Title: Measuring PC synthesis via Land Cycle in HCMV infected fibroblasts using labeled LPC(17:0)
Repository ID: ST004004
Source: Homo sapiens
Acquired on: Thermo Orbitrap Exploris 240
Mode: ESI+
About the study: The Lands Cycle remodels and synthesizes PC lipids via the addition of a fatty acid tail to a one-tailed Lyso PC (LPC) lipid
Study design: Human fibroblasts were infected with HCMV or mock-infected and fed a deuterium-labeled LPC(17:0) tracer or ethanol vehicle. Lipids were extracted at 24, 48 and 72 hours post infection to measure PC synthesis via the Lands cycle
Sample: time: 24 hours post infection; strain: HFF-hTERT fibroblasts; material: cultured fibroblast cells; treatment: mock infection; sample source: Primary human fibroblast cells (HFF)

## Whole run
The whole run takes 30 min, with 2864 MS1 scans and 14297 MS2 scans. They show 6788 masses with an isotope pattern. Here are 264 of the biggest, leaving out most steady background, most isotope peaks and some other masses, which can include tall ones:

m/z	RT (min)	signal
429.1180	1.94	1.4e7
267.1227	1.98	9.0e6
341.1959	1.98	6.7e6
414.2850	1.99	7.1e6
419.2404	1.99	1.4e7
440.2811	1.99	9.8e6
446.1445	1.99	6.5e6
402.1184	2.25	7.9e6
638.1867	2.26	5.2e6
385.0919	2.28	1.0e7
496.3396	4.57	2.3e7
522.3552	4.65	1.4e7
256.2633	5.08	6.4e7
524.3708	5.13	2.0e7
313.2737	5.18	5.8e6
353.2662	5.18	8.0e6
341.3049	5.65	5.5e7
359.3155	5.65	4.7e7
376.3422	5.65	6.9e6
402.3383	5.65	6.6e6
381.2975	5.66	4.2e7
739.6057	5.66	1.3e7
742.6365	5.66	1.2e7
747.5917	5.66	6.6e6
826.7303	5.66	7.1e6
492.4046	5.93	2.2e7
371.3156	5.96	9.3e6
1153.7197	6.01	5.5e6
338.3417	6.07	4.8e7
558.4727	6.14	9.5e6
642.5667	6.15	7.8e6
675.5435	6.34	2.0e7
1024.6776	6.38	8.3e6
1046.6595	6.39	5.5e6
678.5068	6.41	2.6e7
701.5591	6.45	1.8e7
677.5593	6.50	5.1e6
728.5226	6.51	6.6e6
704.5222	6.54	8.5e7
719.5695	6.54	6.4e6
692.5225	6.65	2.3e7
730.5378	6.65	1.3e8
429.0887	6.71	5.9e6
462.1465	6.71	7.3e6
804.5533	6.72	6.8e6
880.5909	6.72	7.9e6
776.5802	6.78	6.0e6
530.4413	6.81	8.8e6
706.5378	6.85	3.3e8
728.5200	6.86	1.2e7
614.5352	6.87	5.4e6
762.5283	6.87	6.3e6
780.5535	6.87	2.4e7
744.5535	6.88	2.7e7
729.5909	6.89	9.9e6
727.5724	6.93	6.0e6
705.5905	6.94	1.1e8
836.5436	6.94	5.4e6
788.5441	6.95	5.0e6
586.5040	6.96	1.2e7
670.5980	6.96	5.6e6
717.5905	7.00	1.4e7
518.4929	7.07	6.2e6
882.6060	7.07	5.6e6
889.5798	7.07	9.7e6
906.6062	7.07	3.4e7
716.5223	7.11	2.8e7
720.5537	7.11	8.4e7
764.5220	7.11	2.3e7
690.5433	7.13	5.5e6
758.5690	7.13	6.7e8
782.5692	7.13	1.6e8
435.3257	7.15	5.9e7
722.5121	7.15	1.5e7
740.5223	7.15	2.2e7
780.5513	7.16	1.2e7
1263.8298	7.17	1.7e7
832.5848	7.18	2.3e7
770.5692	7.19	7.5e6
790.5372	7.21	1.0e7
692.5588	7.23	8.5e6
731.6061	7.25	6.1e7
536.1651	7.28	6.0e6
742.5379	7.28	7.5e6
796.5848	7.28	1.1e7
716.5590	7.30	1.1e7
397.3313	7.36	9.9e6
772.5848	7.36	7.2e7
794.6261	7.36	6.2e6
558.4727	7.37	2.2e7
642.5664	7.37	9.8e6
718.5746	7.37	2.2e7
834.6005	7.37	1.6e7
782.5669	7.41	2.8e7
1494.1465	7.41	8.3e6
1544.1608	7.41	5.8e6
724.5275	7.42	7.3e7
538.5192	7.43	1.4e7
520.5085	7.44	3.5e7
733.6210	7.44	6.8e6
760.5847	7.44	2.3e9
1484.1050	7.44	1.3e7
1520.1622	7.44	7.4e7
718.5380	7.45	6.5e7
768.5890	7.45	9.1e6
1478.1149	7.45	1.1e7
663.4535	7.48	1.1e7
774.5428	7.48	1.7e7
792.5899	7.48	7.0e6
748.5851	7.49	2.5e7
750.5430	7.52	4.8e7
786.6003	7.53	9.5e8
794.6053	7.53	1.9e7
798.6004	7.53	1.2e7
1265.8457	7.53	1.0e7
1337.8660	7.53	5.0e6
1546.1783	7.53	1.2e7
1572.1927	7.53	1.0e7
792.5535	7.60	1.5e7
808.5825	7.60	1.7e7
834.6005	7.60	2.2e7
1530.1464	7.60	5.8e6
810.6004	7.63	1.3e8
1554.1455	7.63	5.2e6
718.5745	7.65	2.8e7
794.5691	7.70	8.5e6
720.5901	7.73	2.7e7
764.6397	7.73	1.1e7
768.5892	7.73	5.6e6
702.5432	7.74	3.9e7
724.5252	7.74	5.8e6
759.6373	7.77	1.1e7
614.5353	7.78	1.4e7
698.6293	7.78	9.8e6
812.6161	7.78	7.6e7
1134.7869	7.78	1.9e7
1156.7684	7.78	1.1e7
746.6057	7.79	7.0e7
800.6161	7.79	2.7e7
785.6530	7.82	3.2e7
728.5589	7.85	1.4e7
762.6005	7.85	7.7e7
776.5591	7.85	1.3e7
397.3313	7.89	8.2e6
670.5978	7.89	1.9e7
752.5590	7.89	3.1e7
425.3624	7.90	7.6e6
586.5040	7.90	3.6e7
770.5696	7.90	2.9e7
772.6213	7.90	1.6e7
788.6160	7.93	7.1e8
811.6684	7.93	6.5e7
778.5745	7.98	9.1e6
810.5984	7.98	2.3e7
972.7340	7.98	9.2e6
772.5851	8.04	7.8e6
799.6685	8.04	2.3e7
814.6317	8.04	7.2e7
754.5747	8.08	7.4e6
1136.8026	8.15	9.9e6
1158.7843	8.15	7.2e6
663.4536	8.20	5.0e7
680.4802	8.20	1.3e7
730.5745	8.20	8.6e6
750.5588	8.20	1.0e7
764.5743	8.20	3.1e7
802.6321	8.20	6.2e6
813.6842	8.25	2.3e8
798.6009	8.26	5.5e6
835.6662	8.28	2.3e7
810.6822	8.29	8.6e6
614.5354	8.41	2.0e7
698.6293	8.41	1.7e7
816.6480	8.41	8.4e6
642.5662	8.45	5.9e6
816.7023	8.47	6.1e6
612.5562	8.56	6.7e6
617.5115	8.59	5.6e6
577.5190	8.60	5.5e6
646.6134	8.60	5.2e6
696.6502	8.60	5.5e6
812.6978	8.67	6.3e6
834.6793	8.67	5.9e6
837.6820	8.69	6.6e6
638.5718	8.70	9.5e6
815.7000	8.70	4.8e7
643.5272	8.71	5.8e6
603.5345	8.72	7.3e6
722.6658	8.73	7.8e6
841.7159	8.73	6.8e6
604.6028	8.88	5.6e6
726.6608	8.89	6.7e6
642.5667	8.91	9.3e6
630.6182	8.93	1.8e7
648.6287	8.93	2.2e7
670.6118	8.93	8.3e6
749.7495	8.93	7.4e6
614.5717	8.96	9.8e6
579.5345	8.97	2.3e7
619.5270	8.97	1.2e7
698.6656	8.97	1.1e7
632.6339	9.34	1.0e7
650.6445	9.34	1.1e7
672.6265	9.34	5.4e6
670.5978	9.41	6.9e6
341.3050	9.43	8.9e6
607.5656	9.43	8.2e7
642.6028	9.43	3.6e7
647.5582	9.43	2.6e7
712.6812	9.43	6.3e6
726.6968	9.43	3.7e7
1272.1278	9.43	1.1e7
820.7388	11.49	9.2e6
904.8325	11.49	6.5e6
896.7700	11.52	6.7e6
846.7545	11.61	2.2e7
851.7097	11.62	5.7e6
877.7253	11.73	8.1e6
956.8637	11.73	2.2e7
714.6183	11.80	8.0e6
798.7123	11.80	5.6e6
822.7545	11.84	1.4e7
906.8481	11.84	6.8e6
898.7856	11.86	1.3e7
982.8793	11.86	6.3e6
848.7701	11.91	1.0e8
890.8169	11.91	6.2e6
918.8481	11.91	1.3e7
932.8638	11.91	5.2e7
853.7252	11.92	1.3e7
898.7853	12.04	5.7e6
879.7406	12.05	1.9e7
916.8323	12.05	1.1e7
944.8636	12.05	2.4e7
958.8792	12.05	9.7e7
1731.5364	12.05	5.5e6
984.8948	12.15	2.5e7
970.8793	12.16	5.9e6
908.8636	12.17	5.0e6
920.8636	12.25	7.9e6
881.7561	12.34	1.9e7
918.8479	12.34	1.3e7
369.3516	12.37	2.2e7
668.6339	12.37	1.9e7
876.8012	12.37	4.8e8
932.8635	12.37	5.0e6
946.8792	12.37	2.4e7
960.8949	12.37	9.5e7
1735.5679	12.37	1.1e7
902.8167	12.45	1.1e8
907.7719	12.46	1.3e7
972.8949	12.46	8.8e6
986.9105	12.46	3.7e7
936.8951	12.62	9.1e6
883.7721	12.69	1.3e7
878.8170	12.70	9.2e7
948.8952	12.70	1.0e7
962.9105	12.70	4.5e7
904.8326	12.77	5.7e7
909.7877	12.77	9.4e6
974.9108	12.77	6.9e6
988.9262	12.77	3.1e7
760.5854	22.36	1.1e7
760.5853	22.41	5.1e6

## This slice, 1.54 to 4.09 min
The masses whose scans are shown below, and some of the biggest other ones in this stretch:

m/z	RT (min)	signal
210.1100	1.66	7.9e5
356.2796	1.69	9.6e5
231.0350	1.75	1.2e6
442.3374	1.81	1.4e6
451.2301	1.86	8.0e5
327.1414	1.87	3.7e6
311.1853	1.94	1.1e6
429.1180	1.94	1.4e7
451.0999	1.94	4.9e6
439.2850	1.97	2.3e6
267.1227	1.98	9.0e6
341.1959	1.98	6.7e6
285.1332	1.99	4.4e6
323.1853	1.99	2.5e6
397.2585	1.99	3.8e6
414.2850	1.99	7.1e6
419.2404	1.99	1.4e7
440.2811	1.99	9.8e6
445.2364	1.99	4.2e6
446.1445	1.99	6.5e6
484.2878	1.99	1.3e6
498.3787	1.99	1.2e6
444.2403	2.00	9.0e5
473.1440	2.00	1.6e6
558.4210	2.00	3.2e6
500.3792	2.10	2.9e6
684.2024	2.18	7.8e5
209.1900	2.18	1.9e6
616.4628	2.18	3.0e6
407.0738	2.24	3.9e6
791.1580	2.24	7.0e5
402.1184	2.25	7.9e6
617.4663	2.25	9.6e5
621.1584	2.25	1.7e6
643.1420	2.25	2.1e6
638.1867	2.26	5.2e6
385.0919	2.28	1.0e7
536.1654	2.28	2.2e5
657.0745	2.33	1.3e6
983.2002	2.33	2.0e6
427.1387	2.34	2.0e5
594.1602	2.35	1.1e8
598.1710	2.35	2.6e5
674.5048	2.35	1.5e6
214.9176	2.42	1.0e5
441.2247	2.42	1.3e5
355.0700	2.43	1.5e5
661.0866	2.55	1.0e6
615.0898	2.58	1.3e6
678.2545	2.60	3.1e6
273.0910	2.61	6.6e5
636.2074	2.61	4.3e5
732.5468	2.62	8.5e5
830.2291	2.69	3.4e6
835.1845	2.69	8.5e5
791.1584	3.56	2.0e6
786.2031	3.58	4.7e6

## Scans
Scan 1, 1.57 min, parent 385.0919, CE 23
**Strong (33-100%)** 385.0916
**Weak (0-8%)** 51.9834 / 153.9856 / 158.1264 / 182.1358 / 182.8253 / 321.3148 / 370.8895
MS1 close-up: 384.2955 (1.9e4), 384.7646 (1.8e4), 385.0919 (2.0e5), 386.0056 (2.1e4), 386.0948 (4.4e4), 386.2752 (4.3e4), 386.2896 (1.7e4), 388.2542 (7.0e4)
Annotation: Tentative composition C20H17O8+. This scan alone may not settle the call.

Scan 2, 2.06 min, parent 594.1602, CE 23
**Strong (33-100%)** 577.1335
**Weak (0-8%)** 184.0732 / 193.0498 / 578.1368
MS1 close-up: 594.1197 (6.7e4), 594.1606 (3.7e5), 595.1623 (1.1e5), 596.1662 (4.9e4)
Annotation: Tentative composition C30H28NO12+.
Annotated peaks: 577.1335 C30H25O12+; 193.0498 C10H9O4+

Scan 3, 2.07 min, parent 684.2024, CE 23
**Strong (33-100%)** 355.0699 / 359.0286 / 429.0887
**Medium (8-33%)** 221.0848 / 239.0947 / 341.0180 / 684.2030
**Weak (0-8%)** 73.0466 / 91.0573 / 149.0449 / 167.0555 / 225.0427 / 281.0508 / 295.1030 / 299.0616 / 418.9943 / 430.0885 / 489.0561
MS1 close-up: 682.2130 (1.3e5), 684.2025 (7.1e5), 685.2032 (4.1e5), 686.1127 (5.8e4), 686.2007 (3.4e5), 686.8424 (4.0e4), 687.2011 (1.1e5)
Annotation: Reads as siloxane background ion.

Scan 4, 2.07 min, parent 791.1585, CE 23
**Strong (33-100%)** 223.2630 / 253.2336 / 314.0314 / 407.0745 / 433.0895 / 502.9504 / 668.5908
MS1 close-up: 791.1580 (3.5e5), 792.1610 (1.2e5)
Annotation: Tentative composition C40H32NaO16+. This ion alone may not settle the call.

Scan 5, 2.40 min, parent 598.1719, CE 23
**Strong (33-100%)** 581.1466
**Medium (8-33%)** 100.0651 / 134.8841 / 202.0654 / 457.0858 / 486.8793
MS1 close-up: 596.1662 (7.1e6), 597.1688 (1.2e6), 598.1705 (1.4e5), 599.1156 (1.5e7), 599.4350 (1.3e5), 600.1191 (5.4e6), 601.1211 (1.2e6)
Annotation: Formula only (level 4): C37H25N3O4, [M+Na]+.
Annotated peaks: 581.1466 C37H22N2NaO4+; 202.0654 C15H8N+

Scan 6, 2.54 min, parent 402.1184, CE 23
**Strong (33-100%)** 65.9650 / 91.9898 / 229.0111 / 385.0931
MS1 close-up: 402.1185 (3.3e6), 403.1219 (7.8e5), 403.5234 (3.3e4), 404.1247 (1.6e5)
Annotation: Tentative composition C20H20NO8+. This ion alone may not settle the call.

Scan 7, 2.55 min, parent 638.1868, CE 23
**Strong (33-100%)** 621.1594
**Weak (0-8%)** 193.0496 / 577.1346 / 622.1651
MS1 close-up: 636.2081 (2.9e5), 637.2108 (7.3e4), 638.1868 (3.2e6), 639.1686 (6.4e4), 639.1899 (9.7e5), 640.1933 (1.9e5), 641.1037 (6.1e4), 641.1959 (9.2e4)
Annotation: Tentative composition C32H32NO13+.
Annotated peaks: 621.1594 C32H29O13+; 577.1346 C30H25O12+

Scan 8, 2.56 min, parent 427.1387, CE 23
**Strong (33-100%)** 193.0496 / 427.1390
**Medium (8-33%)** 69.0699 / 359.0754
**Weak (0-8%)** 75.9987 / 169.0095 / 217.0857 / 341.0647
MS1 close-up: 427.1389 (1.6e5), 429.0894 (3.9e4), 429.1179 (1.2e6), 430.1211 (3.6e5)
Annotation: Tentative composition C23H23O8+.
Annotated peaks: 427.1390 precursor; 359.0754 C18H15O8+; 341.0647 C18H13O7+; 217.0857 C13H13O3+; 193.0496 C10H9O4+; 69.0699 C5H9+

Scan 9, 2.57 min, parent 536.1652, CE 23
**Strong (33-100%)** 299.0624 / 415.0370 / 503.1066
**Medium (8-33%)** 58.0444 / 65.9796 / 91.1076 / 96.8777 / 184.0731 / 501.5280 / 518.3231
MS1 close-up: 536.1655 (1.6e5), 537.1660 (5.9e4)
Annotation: Reads as siloxane background ion.

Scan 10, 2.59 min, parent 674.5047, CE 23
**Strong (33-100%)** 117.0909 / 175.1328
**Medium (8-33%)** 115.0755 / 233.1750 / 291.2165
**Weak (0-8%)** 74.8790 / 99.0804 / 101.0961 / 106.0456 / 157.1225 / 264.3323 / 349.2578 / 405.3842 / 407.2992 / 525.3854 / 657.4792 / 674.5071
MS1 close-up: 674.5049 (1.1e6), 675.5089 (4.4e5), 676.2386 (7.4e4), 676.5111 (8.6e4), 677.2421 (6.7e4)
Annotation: Likely PPG (11), CC(O)COC(C)COC(C)COC(C)COC(C)COC(C)COC(C)COC(C)COC(C)COC(C)COC(C)CO (C33H68O12, [M+NH4]+). Class: Organooxygen compounds.
Ranked candidates for C33H68O12 [M+NH4]+: 70% PPG (11), CC(O)COC(C)COC(C)COC(C)COC(C)COC(C)COC(C)COC(C)COC(C)COC(C)COC(C)CO; 30% other
Annotated peaks: 674.5071 precursor; 657.4792 C33H69O12+; 349.2578 C18H37O6+; 291.2165 C15H31O5+; 233.1750 C12H25O4+; 175.1328 C9H19O3+; 157.1225 C9H17O2+; 117.0909 C6H13O2+; 115.0755 C6H11O2+; 101.0961 C6H13O+; 99.0804 C6H11O+

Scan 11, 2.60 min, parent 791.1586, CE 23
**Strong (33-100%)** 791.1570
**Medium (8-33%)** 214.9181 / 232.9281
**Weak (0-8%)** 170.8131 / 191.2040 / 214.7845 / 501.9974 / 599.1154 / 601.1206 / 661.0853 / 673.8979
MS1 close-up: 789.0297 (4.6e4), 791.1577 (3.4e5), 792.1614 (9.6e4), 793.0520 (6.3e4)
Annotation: Tentative composition C40H32NaO16+. This ion alone may not settle the call.

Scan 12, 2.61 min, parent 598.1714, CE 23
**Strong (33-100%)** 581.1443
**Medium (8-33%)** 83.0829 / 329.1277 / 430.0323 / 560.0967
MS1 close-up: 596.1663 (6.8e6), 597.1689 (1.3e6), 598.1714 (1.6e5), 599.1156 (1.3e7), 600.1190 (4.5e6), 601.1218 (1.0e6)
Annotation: Mass differences fit NH3 to 581.1443.

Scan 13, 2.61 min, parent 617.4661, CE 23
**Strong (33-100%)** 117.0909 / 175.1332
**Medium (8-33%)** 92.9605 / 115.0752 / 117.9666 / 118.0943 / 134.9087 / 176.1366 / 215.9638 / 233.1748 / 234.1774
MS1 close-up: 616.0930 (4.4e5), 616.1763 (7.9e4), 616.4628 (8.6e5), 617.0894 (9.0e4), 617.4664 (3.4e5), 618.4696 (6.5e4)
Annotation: [M+NH4]+ of C30H62O11; probably PPG (10), CC(O)COC(C)COC(C)COC(C)COC(C)COC(C)COC(C)COC(C)COC(C)COC(C)CO or a near isomer. The selected precursor is its M+1 isotope peak.

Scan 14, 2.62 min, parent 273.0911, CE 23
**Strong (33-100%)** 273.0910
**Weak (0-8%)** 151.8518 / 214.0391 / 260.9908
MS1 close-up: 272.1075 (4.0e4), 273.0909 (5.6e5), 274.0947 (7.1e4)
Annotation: Tentative composition C19H13O2+. This scan alone may not settle the call.

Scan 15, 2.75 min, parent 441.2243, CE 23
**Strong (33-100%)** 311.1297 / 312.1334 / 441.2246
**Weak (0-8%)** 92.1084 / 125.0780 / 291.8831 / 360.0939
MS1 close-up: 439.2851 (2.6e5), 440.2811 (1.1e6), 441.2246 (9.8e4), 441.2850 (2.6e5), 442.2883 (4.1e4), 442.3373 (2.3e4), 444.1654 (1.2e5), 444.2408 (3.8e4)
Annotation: Tentative composition C24H34NaO6+. This scan alone may not settle the call. The spectrum may be mixed.
Ranked candidates for C24H34O6 [M+Na]+: 21% COCC(Cc1ccc(OC)c(OC)c1)C(COC)Cc1ccc(OC)c(OC)c1; 79% other
Annotated peaks: 441.2246 precursor; 312.1334 C17H21NaO4+•

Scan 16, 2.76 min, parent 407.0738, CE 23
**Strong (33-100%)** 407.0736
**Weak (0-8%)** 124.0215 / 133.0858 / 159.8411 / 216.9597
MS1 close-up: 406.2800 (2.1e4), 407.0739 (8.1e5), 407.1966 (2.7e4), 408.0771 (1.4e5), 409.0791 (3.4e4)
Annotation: Tentative composition C20H16NaO8+. This scan alone may not settle the call.

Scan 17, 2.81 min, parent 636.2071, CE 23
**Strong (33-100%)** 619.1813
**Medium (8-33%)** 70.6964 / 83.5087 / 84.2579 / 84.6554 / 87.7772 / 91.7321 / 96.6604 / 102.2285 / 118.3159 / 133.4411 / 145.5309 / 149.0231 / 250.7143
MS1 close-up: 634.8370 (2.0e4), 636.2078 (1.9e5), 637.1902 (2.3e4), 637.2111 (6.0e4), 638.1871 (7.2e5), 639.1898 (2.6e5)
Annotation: Tentative composition C33H34NO12+.

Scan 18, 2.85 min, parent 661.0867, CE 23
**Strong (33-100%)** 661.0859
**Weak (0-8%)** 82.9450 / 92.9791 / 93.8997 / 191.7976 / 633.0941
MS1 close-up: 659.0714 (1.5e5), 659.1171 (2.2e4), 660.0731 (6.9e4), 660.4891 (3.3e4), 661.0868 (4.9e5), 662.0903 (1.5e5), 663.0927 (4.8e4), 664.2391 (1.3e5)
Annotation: Reads as inorganic or metal-containing ion.

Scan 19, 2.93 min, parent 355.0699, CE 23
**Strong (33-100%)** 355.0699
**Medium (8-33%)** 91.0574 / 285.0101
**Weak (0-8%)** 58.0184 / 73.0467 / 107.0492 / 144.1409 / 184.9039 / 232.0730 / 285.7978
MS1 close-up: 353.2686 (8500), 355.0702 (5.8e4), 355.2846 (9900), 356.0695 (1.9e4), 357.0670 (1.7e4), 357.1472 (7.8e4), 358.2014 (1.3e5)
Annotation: Reads as siloxane background ion.

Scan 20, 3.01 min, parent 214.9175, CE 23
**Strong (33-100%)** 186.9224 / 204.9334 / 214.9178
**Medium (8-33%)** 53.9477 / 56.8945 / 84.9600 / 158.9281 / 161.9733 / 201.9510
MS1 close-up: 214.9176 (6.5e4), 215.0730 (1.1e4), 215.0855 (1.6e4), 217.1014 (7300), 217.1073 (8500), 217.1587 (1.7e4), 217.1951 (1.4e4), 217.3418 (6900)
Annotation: Reads as inorganic or metal-containing ion.

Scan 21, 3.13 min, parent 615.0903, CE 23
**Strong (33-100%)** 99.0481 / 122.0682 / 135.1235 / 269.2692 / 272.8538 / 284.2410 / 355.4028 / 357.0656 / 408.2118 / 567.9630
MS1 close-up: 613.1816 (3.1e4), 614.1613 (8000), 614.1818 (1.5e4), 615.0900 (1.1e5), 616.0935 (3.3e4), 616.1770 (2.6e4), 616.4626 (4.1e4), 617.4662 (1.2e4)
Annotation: Tentative composition C30H24KO12+. This ion alone may not settle the call. Some main peaks are unassigned, so the spectrum may be mixed.

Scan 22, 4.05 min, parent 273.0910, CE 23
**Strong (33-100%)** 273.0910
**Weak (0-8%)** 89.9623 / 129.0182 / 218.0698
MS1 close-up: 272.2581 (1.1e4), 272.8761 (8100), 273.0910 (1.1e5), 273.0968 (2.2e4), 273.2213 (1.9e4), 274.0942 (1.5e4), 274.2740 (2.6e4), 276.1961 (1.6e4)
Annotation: Tentative composition C19H13O2+. This scan alone may not settle the call.

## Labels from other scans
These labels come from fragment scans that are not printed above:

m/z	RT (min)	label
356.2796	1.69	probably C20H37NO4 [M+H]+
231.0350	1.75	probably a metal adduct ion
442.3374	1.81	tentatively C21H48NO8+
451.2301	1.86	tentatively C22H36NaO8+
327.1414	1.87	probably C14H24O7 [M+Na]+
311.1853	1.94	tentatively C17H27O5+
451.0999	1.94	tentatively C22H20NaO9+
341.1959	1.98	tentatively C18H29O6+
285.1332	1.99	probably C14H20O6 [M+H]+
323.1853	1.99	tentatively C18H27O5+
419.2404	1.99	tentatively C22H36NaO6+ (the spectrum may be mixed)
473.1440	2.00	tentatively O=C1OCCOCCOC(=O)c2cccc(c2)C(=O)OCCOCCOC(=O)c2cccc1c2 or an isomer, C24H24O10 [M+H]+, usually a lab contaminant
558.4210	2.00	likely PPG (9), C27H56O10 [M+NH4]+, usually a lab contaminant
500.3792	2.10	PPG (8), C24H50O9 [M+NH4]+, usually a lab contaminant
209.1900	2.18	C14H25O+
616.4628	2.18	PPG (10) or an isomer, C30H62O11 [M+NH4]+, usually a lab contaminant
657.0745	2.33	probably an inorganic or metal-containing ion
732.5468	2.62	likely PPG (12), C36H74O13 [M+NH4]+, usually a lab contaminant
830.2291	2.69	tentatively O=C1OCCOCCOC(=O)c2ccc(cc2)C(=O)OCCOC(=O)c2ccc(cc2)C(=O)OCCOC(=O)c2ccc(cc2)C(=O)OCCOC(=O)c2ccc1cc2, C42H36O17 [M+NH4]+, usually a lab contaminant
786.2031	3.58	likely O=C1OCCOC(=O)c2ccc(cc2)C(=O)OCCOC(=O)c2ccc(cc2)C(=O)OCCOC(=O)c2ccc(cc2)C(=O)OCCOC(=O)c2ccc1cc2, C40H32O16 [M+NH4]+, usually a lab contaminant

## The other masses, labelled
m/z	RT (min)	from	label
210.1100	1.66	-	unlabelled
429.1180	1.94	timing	probably [M+H]+ of the molecule that gives 451.0999 (tentatively C22H20O9)
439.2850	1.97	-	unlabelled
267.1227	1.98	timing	probably [M+H-H2O]+ of the molecule that gives 285.1332 (C14H20O6)
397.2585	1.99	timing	probably [M+H]+ of the molecule that gives 419.2404 (tentatively C22H36O6)
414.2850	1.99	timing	probably [M+NH4]+ of the molecule that gives 419.2404 (tentatively C22H36O6)
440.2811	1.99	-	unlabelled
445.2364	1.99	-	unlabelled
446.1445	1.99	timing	probably [M+NH4]+ of the molecule that gives 451.0999 (tentatively C22H20O9)
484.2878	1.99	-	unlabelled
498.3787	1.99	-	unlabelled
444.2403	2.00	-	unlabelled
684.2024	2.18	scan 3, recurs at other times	probably a siloxane background ion (perhaps background, or a peak's tail)
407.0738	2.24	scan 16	tentatively C20H16NaO8+, which with 385.0919 and 402.1184 fits [M+Na]+ of C20H16O8
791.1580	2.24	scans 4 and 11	tentatively C40H32NaO16+
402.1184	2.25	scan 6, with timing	probably [M+NH4]+ of the molecule that gives 407.0738 (tentatively C20H16O8)
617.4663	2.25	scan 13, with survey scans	probably an isotope peak of 616.4628
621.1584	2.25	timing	probably [M+H]+ of the molecule that gives 638.1867 (tentatively C32H28O13)
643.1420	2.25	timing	probably [M+Na]+ of the molecule that gives 638.1867 (tentatively C32H28O13)
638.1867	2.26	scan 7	tentatively C32H32NO13+, which with 621.1584 and 643.1420 fits [M+NH4]+ of C32H28O13
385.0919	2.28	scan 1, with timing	probably [M+H]+ of the molecule that gives 407.0738 (tentatively C20H16O8)
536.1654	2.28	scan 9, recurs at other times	probably a siloxane background ion (perhaps background, or a peak's tail)
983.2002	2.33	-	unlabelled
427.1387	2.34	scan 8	tentatively C23H23O8+
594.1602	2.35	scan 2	tentatively C30H28NO12+
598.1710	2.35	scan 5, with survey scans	probably an isotope peak of 594.1602, and not the ion that its scan alone suggests
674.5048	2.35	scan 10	likely PPG (11), C33H68O12 [M+NH4]+, usually a lab contaminant
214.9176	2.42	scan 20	probably an inorganic or metal-containing ion
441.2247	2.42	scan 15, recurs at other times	tentatively C24H34NaO6+ (the spectrum may be mixed) (perhaps background, or a peak's tail)
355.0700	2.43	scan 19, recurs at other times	probably a siloxane background ion (perhaps background, or a peak's tail)
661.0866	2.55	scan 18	probably an inorganic or metal-containing ion
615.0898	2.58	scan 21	tentatively C30H24KO12+ (the spectrum may be mixed)
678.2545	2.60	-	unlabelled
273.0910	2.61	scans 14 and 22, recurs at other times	tentatively C19H13O2+ (perhaps background, or a peak's tail)
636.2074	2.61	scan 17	tentatively C33H34NO12+
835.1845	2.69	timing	probably [M+Na]+ of the molecule that gives 830.2291 (C42H36O17), usually a lab contaminant
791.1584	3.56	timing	probably [M+Na]+ of the molecule that gives 786.2031 (C40H32O16), usually a lab contaminant

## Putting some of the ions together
- At 1.94 min, 3 masses probably come from one molecule, C22H20O9: 451.0999 [M+Na]+, 429.1180 [M+H]+ and 446.1445 [M+NH4]+.
- At 1.99 min, 2 masses probably come from one molecule, C14H20O6: 285.1332 [M+H]+ and 267.1227 [M+H-H2O]+.
- At 1.99 min, 3 masses probably come from one molecule, C22H36O6: 419.2404 [M+Na]+, 397.2585 [M+H]+ and 414.2850 [M+NH4]+.
- At 2.24 min, 3 masses probably come from one molecule, C20H16O8: 407.0738 [M+Na]+, 385.0919 [M+H]+ and 402.1184 [M+NH4]+.
- At 2.26 min, 3 masses probably come from one molecule, C32H28O13: 638.1867 [M+NH4]+, 621.1584 [M+H]+ and 643.1420 [M+Na]+.
- At 2.69 min, 2 masses probably come from one molecule, tentatively O=C1OCCOCCOC(=O)c2ccc(cc2)C(=O)OCCOC(=O)c2ccc(cc2)C(=O)OCCOC(=O)c2ccc(cc2)C(=O)OCCOC(=O)c2ccc1cc2 (C42H36O17), usually a lab contaminant: 830.2291 [M+NH4]+ and 835.1845 [M+Na]+.
- At 3.58 min, 2 masses probably come from one molecule, likely O=C1OCCOC(=O)c2ccc(cc2)C(=O)OCCOC(=O)c2ccc(cc2)C(=O)OCCOC(=O)c2ccc(cc2)C(=O)OCCOC(=O)c2ccc1cc2 (C40H32O16), usually a lab contaminant: 786.2031 [M+NH4]+ and 791.1584 [M+Na]+.